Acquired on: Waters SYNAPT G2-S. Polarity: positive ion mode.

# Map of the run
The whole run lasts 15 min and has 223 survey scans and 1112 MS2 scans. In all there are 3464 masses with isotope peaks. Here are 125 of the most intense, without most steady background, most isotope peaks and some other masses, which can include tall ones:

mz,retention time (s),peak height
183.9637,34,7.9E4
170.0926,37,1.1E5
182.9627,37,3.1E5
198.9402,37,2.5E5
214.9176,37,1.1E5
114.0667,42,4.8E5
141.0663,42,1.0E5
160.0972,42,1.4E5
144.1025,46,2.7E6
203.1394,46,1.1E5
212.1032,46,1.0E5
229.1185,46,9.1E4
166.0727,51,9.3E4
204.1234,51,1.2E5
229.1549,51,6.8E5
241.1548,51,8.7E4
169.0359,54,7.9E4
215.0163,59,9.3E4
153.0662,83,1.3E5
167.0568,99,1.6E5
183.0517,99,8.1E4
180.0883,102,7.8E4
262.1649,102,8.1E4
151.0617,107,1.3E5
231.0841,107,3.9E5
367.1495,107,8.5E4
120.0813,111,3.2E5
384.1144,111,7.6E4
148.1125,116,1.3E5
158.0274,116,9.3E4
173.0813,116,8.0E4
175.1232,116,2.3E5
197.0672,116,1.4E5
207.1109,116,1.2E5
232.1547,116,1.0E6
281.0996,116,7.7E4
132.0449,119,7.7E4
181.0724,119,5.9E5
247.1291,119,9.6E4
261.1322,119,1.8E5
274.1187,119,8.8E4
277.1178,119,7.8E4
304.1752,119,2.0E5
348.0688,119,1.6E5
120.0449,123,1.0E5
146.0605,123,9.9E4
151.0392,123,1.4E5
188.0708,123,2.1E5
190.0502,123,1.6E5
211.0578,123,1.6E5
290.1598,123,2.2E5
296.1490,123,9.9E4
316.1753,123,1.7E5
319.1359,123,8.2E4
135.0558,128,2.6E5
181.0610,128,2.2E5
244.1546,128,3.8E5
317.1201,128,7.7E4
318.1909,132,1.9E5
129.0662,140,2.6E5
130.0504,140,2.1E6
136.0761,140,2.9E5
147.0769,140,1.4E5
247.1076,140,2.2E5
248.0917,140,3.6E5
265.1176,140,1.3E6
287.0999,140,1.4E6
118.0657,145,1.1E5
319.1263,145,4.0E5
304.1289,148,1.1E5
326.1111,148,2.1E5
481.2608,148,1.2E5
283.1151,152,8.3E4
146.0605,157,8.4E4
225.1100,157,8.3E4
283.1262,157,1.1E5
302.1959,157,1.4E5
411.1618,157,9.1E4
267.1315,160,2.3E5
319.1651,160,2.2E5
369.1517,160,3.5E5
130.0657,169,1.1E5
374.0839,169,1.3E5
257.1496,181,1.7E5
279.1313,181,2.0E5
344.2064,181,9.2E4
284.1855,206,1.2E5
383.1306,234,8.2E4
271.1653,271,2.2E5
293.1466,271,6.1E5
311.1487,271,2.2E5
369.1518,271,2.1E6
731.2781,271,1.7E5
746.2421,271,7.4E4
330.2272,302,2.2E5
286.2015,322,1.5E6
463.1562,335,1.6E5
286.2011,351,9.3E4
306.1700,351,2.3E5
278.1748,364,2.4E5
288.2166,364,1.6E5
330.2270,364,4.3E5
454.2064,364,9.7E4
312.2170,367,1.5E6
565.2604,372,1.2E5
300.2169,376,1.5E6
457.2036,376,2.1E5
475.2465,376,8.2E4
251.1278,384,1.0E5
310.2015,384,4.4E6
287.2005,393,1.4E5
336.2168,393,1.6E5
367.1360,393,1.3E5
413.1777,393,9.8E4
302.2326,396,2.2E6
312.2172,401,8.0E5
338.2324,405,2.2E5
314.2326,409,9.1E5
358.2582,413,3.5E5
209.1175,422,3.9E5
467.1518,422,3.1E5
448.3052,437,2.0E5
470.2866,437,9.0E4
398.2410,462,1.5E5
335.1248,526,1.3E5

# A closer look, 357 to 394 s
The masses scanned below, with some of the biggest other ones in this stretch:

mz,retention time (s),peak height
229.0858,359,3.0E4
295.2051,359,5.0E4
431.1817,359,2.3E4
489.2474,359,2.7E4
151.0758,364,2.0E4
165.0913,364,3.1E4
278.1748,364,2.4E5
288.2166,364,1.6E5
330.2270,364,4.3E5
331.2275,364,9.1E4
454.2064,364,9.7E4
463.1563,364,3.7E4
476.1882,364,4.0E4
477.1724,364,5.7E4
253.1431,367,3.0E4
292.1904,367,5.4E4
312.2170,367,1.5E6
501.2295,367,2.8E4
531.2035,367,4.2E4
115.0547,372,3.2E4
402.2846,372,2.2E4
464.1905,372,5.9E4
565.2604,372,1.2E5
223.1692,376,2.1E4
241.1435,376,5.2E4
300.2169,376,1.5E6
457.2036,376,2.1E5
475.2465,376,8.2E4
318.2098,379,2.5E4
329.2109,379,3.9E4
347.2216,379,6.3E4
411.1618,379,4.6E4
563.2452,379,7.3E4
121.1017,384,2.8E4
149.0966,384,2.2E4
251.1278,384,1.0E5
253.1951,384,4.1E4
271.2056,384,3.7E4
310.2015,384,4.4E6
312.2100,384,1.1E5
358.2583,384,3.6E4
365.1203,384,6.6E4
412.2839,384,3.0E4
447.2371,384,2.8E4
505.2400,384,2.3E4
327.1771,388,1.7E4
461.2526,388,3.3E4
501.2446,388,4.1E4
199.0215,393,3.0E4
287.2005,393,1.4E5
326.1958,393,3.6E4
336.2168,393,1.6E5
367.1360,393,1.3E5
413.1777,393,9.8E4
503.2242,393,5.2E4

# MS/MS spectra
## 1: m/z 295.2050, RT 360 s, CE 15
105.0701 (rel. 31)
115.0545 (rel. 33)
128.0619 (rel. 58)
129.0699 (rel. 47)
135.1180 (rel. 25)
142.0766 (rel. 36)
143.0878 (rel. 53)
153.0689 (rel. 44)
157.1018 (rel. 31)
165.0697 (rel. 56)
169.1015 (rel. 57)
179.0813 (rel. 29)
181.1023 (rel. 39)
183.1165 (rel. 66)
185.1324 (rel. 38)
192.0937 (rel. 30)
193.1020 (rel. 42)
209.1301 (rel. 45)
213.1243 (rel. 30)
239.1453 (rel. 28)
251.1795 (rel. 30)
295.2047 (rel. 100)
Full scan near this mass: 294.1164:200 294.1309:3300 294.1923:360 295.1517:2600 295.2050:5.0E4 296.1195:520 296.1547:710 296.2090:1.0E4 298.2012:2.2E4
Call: Ion formula C21H27O+; adduct and structure open. This ion alone may not settle the call.
Peak assignments: m/z 105.0701 C8H9+ (loss of C13H18O); m/z 115.0545 C9H7+ (loss of C12H20O); m/z 129.0699 C10H9+ (loss of C11H18O); m/z 135.1180 C10H15+ (loss of C11H12O); m/z 153.0689 C12H9+ (loss of C9H18O); m/z 157.1018 C12H13+ (loss of C9H14O); m/z 165.0697 C13H9+ (loss of C8H18O); m/z 169.1015 C13H13+ (loss of C8H14O); m/z 181.1023 C14H13+ (loss of C7H14O); m/z 183.1165 C14H15+ (loss of C7H12O); m/z 185.1324 C14H17+ (loss of C7H10O); m/z 193.1020 C15H13+ (loss of C6H14O); m/z 239.1453 C17H19O+ (loss of C4H8); m/z 251.1795 C19H23+ (loss of C2H4O); m/z 295.2047 C21H27O+ (precursor)

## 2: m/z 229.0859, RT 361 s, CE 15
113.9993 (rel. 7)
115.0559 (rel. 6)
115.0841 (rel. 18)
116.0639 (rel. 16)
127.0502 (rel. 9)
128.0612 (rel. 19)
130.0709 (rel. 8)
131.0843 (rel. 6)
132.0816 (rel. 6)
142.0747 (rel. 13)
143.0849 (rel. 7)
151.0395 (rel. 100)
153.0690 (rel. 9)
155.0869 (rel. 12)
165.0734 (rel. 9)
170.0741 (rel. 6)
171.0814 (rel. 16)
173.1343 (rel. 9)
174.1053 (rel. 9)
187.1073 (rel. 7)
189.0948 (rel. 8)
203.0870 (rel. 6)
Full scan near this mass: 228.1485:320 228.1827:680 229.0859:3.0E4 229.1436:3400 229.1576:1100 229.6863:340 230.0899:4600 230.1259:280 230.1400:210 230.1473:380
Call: Ion formula C14H13O3+; adduct and structure open.
Peak assignments: m/z 131.0843 C10H11+ (loss of C4H2O3); m/z 143.0849 C11H11+ (loss of C3H2O3); m/z 151.0395 C8H7O3+ (loss of C6H6); m/z 153.0690 C12H9+ (loss of C2H4O3); m/z 155.0869 C12H11+ (loss of C2H2O3); m/z 171.0814 C12H11O+ (loss of C2H2O2)
Ranked candidates for C14H12O3 [M+H]+: oxybenzone, COc1ccc(C(=O)c2ccccc2)c(O)c1: 0.19; 4,4',6-Trimethylangelicin, Cc1cc(=O)oc2c1cc(C)c1occ(C)c12: 0.05; other: 0.76

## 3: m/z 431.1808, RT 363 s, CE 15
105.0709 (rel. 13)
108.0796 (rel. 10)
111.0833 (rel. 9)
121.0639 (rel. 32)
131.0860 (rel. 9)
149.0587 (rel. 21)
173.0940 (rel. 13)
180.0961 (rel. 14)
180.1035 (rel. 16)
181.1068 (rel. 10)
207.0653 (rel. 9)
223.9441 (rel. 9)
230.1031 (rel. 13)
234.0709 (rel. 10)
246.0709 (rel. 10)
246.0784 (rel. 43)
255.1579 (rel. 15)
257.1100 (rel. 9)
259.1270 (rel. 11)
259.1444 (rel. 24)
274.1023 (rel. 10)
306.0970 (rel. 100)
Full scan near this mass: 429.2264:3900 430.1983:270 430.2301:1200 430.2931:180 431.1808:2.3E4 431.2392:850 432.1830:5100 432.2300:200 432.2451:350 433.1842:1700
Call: Ion formula probably C22H27N2O7+. A better scan would help confirm this.
Peak assignments: m/z 105.0709 C8H9+; m/z 108.0796 C7H10N+; m/z 121.0639 C8H9O+; m/z 131.0860 C10H11+; m/z 149.0587 C9H9O2+; m/z 180.1035 C10H14NO2+; m/z 181.1068 C7H17O5+; m/z 207.0653 C11H11O4+; m/z 230.1031 C10H16NO5+; m/z 246.0784 C13H12NO4+ (loss of C9H15NO3); m/z 255.1579 C14H23O4+ (loss of C8H4N2O3); m/z 259.1270 C11H19N2O5+ (loss of C11H8O2); m/z 259.1444 C15H19N2O2+ (loss of C7H8O5); m/z 306.0970 C15H16NO6+ (loss of C7H11NO)

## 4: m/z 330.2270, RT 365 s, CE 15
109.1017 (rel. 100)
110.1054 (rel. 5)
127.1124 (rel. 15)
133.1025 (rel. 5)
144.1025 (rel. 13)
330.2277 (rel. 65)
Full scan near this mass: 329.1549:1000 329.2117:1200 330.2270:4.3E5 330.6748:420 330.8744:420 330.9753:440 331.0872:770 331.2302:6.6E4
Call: Ion formula C17H32NO5+; adduct and structure open.
Peak assignments: m/z 109.1017 C8H13+; m/z 127.1124 C8H15O+; m/z 133.1025 C10H13+; m/z 144.1025 C7H14NO2+ (loss of C10H18O3); m/z 330.2277 C17H32NO5+ (precursor)

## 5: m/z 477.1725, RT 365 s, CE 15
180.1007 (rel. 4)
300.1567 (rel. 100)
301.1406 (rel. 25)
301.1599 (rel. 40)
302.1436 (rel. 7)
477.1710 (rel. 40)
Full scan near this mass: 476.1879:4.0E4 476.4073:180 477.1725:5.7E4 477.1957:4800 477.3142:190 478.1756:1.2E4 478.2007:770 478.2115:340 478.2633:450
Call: [M+Na]+ of C22H30O10; a weak lead is alpha-CEHC glucuronide, Cc1c(C)c2c(c(C)c1OC1OC(C(=O)O)C(O)C(O)C1O)CCC(C)(CCC(=O)O)O2 or something close to it. A better scan would help confirm this.
Peak assignments: m/z 301.1406 C16H22NaO4+ (loss of C6H8O6); m/z 477.1710 C22H30NaO10+ (precursor)
Ranked candidates for C22H30O10 [M+Na]+: alpha-CEHC glucuronide, Cc1c(C)c2c(c(C)c1OC1OC(C(=O)O)C(O)C(O)C1O)CCC(C)(CCC(=O)O)O2: 0.24; other: 0.76

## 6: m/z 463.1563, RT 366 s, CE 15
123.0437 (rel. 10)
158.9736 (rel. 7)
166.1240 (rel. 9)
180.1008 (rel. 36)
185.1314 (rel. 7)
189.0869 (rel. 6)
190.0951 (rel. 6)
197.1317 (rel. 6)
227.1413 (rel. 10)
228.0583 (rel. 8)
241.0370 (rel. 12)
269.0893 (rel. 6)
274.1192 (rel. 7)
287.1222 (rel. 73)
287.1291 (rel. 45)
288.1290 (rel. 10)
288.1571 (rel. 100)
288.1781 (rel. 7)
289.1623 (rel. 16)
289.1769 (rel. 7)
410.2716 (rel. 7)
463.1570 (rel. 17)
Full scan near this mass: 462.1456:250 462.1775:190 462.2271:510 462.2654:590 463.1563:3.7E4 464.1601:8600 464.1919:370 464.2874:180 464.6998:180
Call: Ion C21H28NaO10+, likely [M+Na]+ of C21H28O10; structure open. A better scan would help confirm this.
Peak assignments: m/z 123.0437 C7H7O2+; m/z 269.0893 C9H17O9+ (loss of C12H11NaO); m/z 287.1291 C17H19O4+ (loss of C4H9NaO6); m/z 463.1570 C21H28NaO10+ (precursor)
Ranked candidates for C21H28O10 [M+Na]+: gamma-CEHC glucuronide, Cc1c(OC2OC(C(=O)O)C(O)C(O)C2O)cc2c(c1C)OC(C)(CCC(=O)O)CC2: 0.40; other: 0.60

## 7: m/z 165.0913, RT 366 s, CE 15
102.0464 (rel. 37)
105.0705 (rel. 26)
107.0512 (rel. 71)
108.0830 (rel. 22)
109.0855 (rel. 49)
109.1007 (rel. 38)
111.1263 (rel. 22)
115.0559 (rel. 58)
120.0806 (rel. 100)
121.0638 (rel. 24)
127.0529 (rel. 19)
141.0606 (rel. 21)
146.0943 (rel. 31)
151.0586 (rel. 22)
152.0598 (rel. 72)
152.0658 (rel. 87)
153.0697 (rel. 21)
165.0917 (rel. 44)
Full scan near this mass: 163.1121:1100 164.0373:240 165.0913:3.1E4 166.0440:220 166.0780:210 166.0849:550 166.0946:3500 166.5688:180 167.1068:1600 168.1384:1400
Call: Precursor loses C2H4O2 to 105.0705. Fragments with one fitting formula: 105.0705 C8H9+. Formula: undetermined. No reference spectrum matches.

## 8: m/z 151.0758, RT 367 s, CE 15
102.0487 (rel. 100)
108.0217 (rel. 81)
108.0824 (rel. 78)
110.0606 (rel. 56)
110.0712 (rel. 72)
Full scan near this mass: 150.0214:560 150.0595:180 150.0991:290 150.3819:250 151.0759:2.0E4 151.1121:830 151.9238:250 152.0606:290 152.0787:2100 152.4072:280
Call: Ion formula probably C9H11O2+. May be an in-source fragment.

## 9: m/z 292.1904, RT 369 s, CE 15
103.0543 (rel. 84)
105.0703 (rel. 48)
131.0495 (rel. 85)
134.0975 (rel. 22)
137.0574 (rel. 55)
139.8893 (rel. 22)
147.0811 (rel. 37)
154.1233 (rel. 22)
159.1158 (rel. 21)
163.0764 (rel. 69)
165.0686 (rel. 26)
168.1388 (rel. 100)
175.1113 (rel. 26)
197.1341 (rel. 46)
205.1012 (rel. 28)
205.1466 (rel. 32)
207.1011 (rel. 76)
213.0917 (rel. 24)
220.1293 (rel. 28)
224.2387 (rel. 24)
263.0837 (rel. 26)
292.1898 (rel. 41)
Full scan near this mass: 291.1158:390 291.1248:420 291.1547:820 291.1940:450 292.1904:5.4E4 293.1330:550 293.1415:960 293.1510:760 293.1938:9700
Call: Ion formula probably C17H26NO3+.
Peak assignments: m/z 103.0543 C8H7+ (loss of C9H19NO3); m/z 105.0703 C8H9+ (loss of C9H17NO3); m/z 131.0495 C9H7O+ (loss of C8H19NO2); m/z 134.0975 C9H12N+ (loss of C8H14O3); m/z 147.0811 C10H11O+ (loss of C7H15NO2); m/z 154.1233 C9H16NO+ (loss of C8H10O2); m/z 159.1158 C12H15+ (loss of C5H11NO3); m/z 163.0764 C10H11O2+ (loss of C7H15NO); m/z 168.1388 C10H18NO+ (loss of C7H8O2); m/z 175.1113 C12H15O+ (loss of C5H11NO2); m/z 197.1341 C15H17+; m/z 207.1011 C12H15O3+ (loss of C5H11N); m/z 292.1898 C17H26NO3+ (precursor)

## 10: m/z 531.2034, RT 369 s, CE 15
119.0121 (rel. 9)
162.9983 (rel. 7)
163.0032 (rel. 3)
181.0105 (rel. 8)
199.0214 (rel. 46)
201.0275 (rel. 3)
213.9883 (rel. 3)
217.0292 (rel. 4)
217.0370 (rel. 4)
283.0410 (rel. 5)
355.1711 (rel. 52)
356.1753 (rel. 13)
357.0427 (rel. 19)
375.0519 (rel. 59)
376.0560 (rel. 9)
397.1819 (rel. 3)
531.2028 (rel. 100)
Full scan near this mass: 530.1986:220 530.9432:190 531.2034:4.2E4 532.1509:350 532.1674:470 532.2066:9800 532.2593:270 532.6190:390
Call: Ion C22H36NaO13+, likely [M+Na]+ of C22H36O13; structure open.
Peak assignments: m/z 181.0105 C6H6NaO5+; m/z 199.0214 C6H8NaO6+; m/z 355.1711 C16H28NaO7+ (loss of C6H8O6); m/z 357.0427 C12H14NaO11+ (loss of C10H22O2); m/z 375.0519 C12H16NaO12+ (loss of C10H20O); m/z 397.1819 C18H30NaO8+ (loss of C4H6O5); m/z 531.2028 C22H36NaO13+ (precursor)

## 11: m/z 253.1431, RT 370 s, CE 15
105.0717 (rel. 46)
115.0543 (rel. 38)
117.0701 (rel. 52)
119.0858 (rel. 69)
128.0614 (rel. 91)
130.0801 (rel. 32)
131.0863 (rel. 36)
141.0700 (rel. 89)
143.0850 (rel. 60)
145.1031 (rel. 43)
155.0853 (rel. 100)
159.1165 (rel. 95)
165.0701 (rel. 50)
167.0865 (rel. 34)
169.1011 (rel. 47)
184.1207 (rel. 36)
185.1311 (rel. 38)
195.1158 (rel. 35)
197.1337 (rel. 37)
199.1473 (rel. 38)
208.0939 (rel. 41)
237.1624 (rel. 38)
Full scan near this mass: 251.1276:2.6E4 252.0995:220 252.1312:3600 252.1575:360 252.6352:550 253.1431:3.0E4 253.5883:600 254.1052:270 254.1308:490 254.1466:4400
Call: Ion formula probably C14H21O4+.
Peak assignments: m/z 115.0543 C9H7+; m/z 117.0701 C9H9+ (loss of C5H12O4); m/z 119.0858 C9H11+ (loss of C5H10O4); m/z 131.0863 C10H11+ (loss of C4H10O4); m/z 141.0700 C11H9+; m/z 143.0850 C11H11+; m/z 155.0853 C12H11+; m/z 159.1165 C12H15+ (loss of C2H6O4); m/z 165.0701 C13H9+; m/z 167.0865 C13H11+; m/z 169.1011 C13H13+

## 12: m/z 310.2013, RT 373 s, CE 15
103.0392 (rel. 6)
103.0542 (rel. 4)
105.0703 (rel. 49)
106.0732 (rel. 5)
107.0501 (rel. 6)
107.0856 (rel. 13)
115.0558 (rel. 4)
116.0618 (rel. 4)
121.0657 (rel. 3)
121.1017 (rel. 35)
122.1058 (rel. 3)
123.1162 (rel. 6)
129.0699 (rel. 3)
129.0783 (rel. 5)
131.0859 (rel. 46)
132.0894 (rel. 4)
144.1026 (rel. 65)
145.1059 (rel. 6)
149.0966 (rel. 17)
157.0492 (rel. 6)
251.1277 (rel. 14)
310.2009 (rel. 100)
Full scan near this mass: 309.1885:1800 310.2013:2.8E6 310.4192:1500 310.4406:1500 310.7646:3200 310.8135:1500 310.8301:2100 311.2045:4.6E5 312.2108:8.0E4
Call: Tentatively the lipid CAR 10:3 (C17H27NO4, [M+H]+).
Peak assignments: m/z 103.0392 C4H7O3+; m/z 103.0542 C8H7+; m/z 105.0703 C8H9+; m/z 107.0501 C7H7O+; m/z 107.0856 C8H11+; m/z 121.0657 C8H9O+ (loss of C9H19NO3); m/z 121.1017 C9H13+ (loss of C8H15NO4); m/z 123.1162 C9H15+ (loss of C8H13NO4); m/z 129.0699 C10H9+; m/z 131.0859 C10H11+ (loss of C7H17NO4); m/z 144.1026 C7H14NO2+ (loss of C10H14O2); m/z 149.0966 C10H13O+ (loss of C7H15NO3); m/z 157.0492 C7H9O4+ (loss of C10H19N); m/z 251.1277 C14H19O4+ (loss of C3H9N); m/z 310.2009 C17H28NO4+ (precursor)

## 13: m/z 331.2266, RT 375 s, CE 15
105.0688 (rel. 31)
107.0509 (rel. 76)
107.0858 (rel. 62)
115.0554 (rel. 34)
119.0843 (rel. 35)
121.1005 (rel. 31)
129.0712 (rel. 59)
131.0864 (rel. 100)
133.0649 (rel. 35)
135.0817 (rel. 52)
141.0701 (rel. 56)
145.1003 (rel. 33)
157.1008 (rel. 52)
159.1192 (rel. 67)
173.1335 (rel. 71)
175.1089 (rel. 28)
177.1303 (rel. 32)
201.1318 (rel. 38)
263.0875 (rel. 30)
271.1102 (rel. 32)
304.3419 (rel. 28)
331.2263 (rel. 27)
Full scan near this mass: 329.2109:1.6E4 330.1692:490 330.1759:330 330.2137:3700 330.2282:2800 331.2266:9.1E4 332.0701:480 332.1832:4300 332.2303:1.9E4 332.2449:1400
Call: Ion formula probably C21H31O3+.
Peak assignments: m/z 105.0688 C8H9+; m/z 107.0858 C8H11+; m/z 115.0554 C9H7+; m/z 119.0843 C9H11+; m/z 121.1005 C9H13+; m/z 129.0712 C10H9+; m/z 131.0864 C10H11+; m/z 133.0649 C9H9O+ (loss of C12H22O2); m/z 135.0817 C9H11O+ (loss of C12H20O2); m/z 141.0701 C11H9+ (loss of C10H22O3); m/z 145.1003 C11H13+ (loss of C10H18O3); m/z 157.1008 C12H13+ (loss of C9H18O3); m/z 173.1335 C13H17+ (loss of C8H14O3); m/z 331.2263 C21H31O3+ (precursor)
Ranked candidates for C21H30O3 [M+H]+: Bezisterim, C#CC1(O)CCC2C3C(O)C=C4CC(O)CCC4(C)C3CCC21C: 0.09; Dehydroepiandrosterone acetate, CC(=O)OC1CCC2(C)C(=CCC3C4CCC(=O)C4(C)CCC32)C1: 0.03; other: 0.88

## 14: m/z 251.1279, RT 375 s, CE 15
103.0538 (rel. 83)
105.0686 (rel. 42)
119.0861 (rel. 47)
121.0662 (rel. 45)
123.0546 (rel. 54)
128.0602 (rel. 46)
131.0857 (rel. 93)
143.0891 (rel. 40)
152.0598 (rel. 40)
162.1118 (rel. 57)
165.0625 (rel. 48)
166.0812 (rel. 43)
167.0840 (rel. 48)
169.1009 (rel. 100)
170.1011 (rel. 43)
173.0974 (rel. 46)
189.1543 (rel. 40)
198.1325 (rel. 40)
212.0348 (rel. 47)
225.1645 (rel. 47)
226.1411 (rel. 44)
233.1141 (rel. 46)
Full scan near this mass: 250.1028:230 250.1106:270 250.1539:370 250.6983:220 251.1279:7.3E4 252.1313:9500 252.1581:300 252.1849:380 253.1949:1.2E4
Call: Elutes with scan 12, whose fragments include this mass, so it may be a piece broken off in the ion source. From this scan alone: Ion formula C14H19O4+; adduct and structure open. Much of the strong signal is not assigned to this ion.

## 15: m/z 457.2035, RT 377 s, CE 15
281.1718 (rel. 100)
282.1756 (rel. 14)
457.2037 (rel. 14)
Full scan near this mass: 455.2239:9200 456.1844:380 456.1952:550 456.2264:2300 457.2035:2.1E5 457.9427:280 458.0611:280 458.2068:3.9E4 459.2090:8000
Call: Reads as metal adduct ion.

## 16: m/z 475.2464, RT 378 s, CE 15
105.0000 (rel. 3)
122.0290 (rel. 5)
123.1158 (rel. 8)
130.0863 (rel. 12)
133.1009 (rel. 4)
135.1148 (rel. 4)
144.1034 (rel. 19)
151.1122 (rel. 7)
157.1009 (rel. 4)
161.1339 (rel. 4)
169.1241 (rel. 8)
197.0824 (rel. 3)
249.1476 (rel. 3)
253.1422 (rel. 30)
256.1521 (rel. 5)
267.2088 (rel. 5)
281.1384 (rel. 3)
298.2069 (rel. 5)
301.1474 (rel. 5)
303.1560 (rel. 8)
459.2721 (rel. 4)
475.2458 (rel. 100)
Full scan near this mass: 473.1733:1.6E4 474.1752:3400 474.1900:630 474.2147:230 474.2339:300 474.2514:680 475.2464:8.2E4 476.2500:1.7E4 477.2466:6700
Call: Ion C22H39N2O7S+, likely [M+H]+ of C22H38N2O7S; structure open. A better scan would help confirm this.
Peak assignments: m/z 105.0000 C3H5O2S+; m/z 123.1158 C9H15+; m/z 130.0863 C6H12NO2+; m/z 133.1009 C10H13+; m/z 144.1034 C7H14NO2+; m/z 151.1122 C10H15O+; m/z 157.1009 C12H13+; m/z 161.1339 C12H17+; m/z 197.0824 C10H13O4+; m/z 249.1476 C15H21O3+; m/z 253.1422 C14H21O4+; m/z 301.1474 C15H25O4S+ (loss of C7H14N2O3); m/z 303.1560 C13H23N2O6+ (loss of C9H16OS); m/z 475.2458 C22H39N2O7S+ (precursor)
Ranked candidates for C22H38N2O7S [M+H]+: CCCCCC=CC(CC(=O)OC(CC(=O)[O-])C[N+](C)(C)C)SCC(NC(C)=O)C(=O)O (in silico): 0.12; other: 0.88

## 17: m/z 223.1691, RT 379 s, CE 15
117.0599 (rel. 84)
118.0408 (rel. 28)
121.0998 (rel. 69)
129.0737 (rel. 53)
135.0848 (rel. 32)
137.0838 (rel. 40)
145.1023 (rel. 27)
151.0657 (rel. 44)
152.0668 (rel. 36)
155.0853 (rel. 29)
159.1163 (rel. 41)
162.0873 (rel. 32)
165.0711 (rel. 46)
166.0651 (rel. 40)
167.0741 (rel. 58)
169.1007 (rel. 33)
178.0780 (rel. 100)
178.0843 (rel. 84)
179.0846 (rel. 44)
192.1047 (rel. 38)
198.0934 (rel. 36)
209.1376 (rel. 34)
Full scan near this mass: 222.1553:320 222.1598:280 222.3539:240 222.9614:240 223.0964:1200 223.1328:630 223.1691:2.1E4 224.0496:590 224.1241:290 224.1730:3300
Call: Ion formula probably C14H23O2+. Much of the strong signal is not assigned to this ion.

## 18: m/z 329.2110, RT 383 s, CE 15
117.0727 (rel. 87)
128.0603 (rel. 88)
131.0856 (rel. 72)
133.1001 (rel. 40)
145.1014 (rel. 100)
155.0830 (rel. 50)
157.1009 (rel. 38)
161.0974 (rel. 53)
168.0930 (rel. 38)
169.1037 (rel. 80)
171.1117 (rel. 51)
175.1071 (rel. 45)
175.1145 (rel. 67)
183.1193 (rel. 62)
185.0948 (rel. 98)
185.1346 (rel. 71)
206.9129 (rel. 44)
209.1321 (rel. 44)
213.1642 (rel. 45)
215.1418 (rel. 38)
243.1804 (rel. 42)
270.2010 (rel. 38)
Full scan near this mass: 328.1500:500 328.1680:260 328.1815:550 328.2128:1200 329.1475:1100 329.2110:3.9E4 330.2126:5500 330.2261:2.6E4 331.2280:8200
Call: Ion formula C21H29O3+; adduct and structure open. Much of the strong signal is not assigned to this ion.

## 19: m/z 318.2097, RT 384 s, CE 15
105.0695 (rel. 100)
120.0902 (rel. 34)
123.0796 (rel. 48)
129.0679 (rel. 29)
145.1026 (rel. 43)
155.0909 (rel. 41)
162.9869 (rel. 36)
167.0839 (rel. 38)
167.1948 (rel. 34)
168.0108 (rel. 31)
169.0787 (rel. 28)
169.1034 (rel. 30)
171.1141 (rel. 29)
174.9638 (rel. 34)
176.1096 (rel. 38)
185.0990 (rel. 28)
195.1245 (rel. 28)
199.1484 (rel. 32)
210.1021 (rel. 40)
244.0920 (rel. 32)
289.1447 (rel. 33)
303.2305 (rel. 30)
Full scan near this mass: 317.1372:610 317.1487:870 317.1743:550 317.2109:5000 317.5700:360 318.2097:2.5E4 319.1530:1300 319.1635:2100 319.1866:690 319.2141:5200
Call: Formula candidates: C16H32NO3S+ 0.40. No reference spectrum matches.

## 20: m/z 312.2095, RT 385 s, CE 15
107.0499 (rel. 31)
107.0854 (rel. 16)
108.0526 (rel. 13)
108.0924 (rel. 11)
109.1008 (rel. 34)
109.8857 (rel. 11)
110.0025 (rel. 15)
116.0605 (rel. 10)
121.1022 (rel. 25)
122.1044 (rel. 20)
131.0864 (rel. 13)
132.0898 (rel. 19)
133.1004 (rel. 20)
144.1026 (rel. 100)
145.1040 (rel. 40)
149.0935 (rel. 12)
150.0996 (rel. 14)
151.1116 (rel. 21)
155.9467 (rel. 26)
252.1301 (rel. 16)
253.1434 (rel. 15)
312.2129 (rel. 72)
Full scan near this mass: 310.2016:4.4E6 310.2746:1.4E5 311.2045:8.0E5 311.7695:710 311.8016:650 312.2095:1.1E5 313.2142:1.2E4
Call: Fragments with one fitting formula: 131.0864 C10H11+, 121.1022 C9H13+. Formula: undetermined. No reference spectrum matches.

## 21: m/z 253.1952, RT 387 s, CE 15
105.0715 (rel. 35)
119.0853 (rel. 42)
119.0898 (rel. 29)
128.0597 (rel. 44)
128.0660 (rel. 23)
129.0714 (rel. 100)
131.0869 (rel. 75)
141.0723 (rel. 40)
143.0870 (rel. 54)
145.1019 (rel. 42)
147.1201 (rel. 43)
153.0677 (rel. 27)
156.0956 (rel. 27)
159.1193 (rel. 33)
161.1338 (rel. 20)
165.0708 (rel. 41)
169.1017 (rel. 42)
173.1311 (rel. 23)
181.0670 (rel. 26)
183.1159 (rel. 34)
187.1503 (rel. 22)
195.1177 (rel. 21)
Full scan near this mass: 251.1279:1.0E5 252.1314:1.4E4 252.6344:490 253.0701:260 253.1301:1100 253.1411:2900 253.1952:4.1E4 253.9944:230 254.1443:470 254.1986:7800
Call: Ion formula probably C19H25+. Much of the strong signal is not assigned to this ion.

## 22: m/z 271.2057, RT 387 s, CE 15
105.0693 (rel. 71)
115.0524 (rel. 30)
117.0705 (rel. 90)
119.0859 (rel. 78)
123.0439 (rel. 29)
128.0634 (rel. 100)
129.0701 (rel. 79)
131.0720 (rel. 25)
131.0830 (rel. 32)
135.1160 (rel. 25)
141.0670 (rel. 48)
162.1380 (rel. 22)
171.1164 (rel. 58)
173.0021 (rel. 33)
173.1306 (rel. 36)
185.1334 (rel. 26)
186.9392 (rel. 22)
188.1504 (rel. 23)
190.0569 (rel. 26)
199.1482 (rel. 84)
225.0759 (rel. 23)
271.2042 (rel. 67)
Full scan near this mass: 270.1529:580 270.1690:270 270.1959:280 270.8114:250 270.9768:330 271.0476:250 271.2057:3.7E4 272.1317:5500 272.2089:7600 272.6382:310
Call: Ion formula probably C19H27O+.

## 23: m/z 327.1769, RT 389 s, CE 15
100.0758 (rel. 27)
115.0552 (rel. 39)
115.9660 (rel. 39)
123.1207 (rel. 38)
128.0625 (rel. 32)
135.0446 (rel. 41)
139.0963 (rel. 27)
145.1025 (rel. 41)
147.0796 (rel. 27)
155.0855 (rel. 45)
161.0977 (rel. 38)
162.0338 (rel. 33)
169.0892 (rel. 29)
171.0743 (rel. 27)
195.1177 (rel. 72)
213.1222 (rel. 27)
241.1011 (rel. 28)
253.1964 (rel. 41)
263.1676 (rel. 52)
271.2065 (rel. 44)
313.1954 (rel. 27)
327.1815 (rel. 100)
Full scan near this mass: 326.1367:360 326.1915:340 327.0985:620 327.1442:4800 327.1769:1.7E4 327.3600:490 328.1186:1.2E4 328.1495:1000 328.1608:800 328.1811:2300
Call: Fragments with one fitting formula: 155.0855 C12H11+, 145.1025 C11H13+, 115.0552 C9H7+. Formula: undetermined. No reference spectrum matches.

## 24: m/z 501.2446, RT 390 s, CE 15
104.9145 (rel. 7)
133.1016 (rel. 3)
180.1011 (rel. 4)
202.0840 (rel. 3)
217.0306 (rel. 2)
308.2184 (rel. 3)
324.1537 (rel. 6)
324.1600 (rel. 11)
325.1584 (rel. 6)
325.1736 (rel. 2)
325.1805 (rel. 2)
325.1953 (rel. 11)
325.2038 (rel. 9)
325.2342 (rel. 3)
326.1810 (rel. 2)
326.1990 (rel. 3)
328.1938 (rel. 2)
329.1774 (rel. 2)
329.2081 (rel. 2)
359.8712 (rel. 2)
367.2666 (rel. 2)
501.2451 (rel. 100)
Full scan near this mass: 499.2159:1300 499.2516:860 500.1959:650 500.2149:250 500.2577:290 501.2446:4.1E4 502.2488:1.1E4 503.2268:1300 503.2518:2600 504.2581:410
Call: Fragments with one fitting formula: 133.1016 C10H13+. Formula: undetermined. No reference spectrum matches.

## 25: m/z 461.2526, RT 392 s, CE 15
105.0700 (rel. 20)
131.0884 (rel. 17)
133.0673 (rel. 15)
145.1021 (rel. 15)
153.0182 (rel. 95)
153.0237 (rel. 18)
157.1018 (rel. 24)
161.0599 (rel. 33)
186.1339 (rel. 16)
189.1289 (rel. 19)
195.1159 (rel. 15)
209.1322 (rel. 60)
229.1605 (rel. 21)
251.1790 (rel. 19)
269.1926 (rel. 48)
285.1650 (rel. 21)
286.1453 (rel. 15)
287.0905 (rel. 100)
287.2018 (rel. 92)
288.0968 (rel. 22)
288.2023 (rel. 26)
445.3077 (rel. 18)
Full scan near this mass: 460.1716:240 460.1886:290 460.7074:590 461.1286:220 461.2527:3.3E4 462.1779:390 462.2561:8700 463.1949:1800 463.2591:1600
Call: Ion formula probably C26H37O7+.
Peak assignments: m/z 105.0700 C8H9+; m/z 145.1021 C11H13+; m/z 153.0182 C7H5O4+; m/z 157.1018 C12H13+; m/z 161.0599 C10H9O2+; m/z 189.1289 C13H17O+; m/z 195.1159 C15H15+; m/z 209.1322 C16H17+; m/z 229.1605 C16H21O+; m/z 251.1790 C19H23+; m/z 269.1926 C19H25O+ (loss of C7H12O6); m/z 287.0905 C16H15O5+ (loss of C10H22O2); m/z 287.2018 C19H27O2+ (loss of C7H10O5)
Ranked candidates for C26H38O8 [M+H-H2O]+: 4'-O-demethylsordarin, CC(C)C1=CC2CC3(C=O)C4CCC(C)C4CC2(COC2OC(C)C(O)C(O)C2O)C13C(=O)O: 0.13; other: 0.87

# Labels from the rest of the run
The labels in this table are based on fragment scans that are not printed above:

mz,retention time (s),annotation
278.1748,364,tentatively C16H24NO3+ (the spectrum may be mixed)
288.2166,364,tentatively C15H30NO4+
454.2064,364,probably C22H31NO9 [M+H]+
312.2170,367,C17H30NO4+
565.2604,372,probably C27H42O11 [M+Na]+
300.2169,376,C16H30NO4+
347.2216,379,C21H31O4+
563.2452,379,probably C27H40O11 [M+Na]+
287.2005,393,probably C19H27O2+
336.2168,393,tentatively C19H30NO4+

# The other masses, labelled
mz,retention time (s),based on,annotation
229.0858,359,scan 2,C14H13O3+
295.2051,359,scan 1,probably C21H27O+
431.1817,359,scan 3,tentatively C22H27N2O7+
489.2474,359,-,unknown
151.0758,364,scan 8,tentatively C9H11O2+
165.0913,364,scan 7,unknown
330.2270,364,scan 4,C17H32NO5+
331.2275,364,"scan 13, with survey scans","probably an isotope peak of 330.2270, and not the ion that its scan alone suggests"
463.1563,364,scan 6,probably C21H28O10 [M+Na]+
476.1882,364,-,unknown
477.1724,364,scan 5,"tentatively alpha-CEHC glucuronide or an isomer, C22H30O10 [M+Na]+"
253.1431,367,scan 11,tentatively C14H21O4+
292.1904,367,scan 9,tentatively C17H26NO3+
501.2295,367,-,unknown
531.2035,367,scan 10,probably C22H36O13 [M+Na]+
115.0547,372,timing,probably an in-source fragment of the molecule that gives 253.1431 (tentatively C14H21O4+)
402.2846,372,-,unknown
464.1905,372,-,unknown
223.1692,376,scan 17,tentatively C14H23O2+ (the spectrum may be mixed)
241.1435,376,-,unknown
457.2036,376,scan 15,probably a metal adduct ion
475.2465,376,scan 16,probably C22H38N2O7S [M+H]+
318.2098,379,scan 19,unknown
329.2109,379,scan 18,probably C21H29O3+ (the spectrum may be mixed)
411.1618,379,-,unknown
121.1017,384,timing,probably an in-source fragment of the molecule that gives 310.2015 (tentatively CAR 10:3)
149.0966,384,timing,probably an in-source fragment of the molecule that gives 310.2015 (tentatively CAR 10:3)
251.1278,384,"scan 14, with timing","C14H19O4+, probably an in-source fragment of the molecule that gives 310.2015 (tentatively CAR 10:3)"
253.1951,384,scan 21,tentatively C19H25+ (the spectrum may be mixed)
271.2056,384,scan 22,tentatively C19H27O+
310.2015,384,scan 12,"tentatively CAR 10:3, C17H27NO4 [M+H]+"
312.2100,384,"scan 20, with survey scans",probably an isotope peak of 310.2015
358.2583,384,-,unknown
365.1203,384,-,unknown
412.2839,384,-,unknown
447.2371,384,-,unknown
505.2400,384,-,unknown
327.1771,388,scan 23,unknown
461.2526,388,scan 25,tentatively C26H37O7+
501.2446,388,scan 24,unknown
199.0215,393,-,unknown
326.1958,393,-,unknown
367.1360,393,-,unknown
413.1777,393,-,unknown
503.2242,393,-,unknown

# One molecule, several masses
- At 384 s, 4 masses probably come from one molecule, tentatively CAR 10:3 (C17H27NO4): 310.2015 [M+H]+, 121.1017 fragment, 149.0966 fragment and 251.1278 fragment.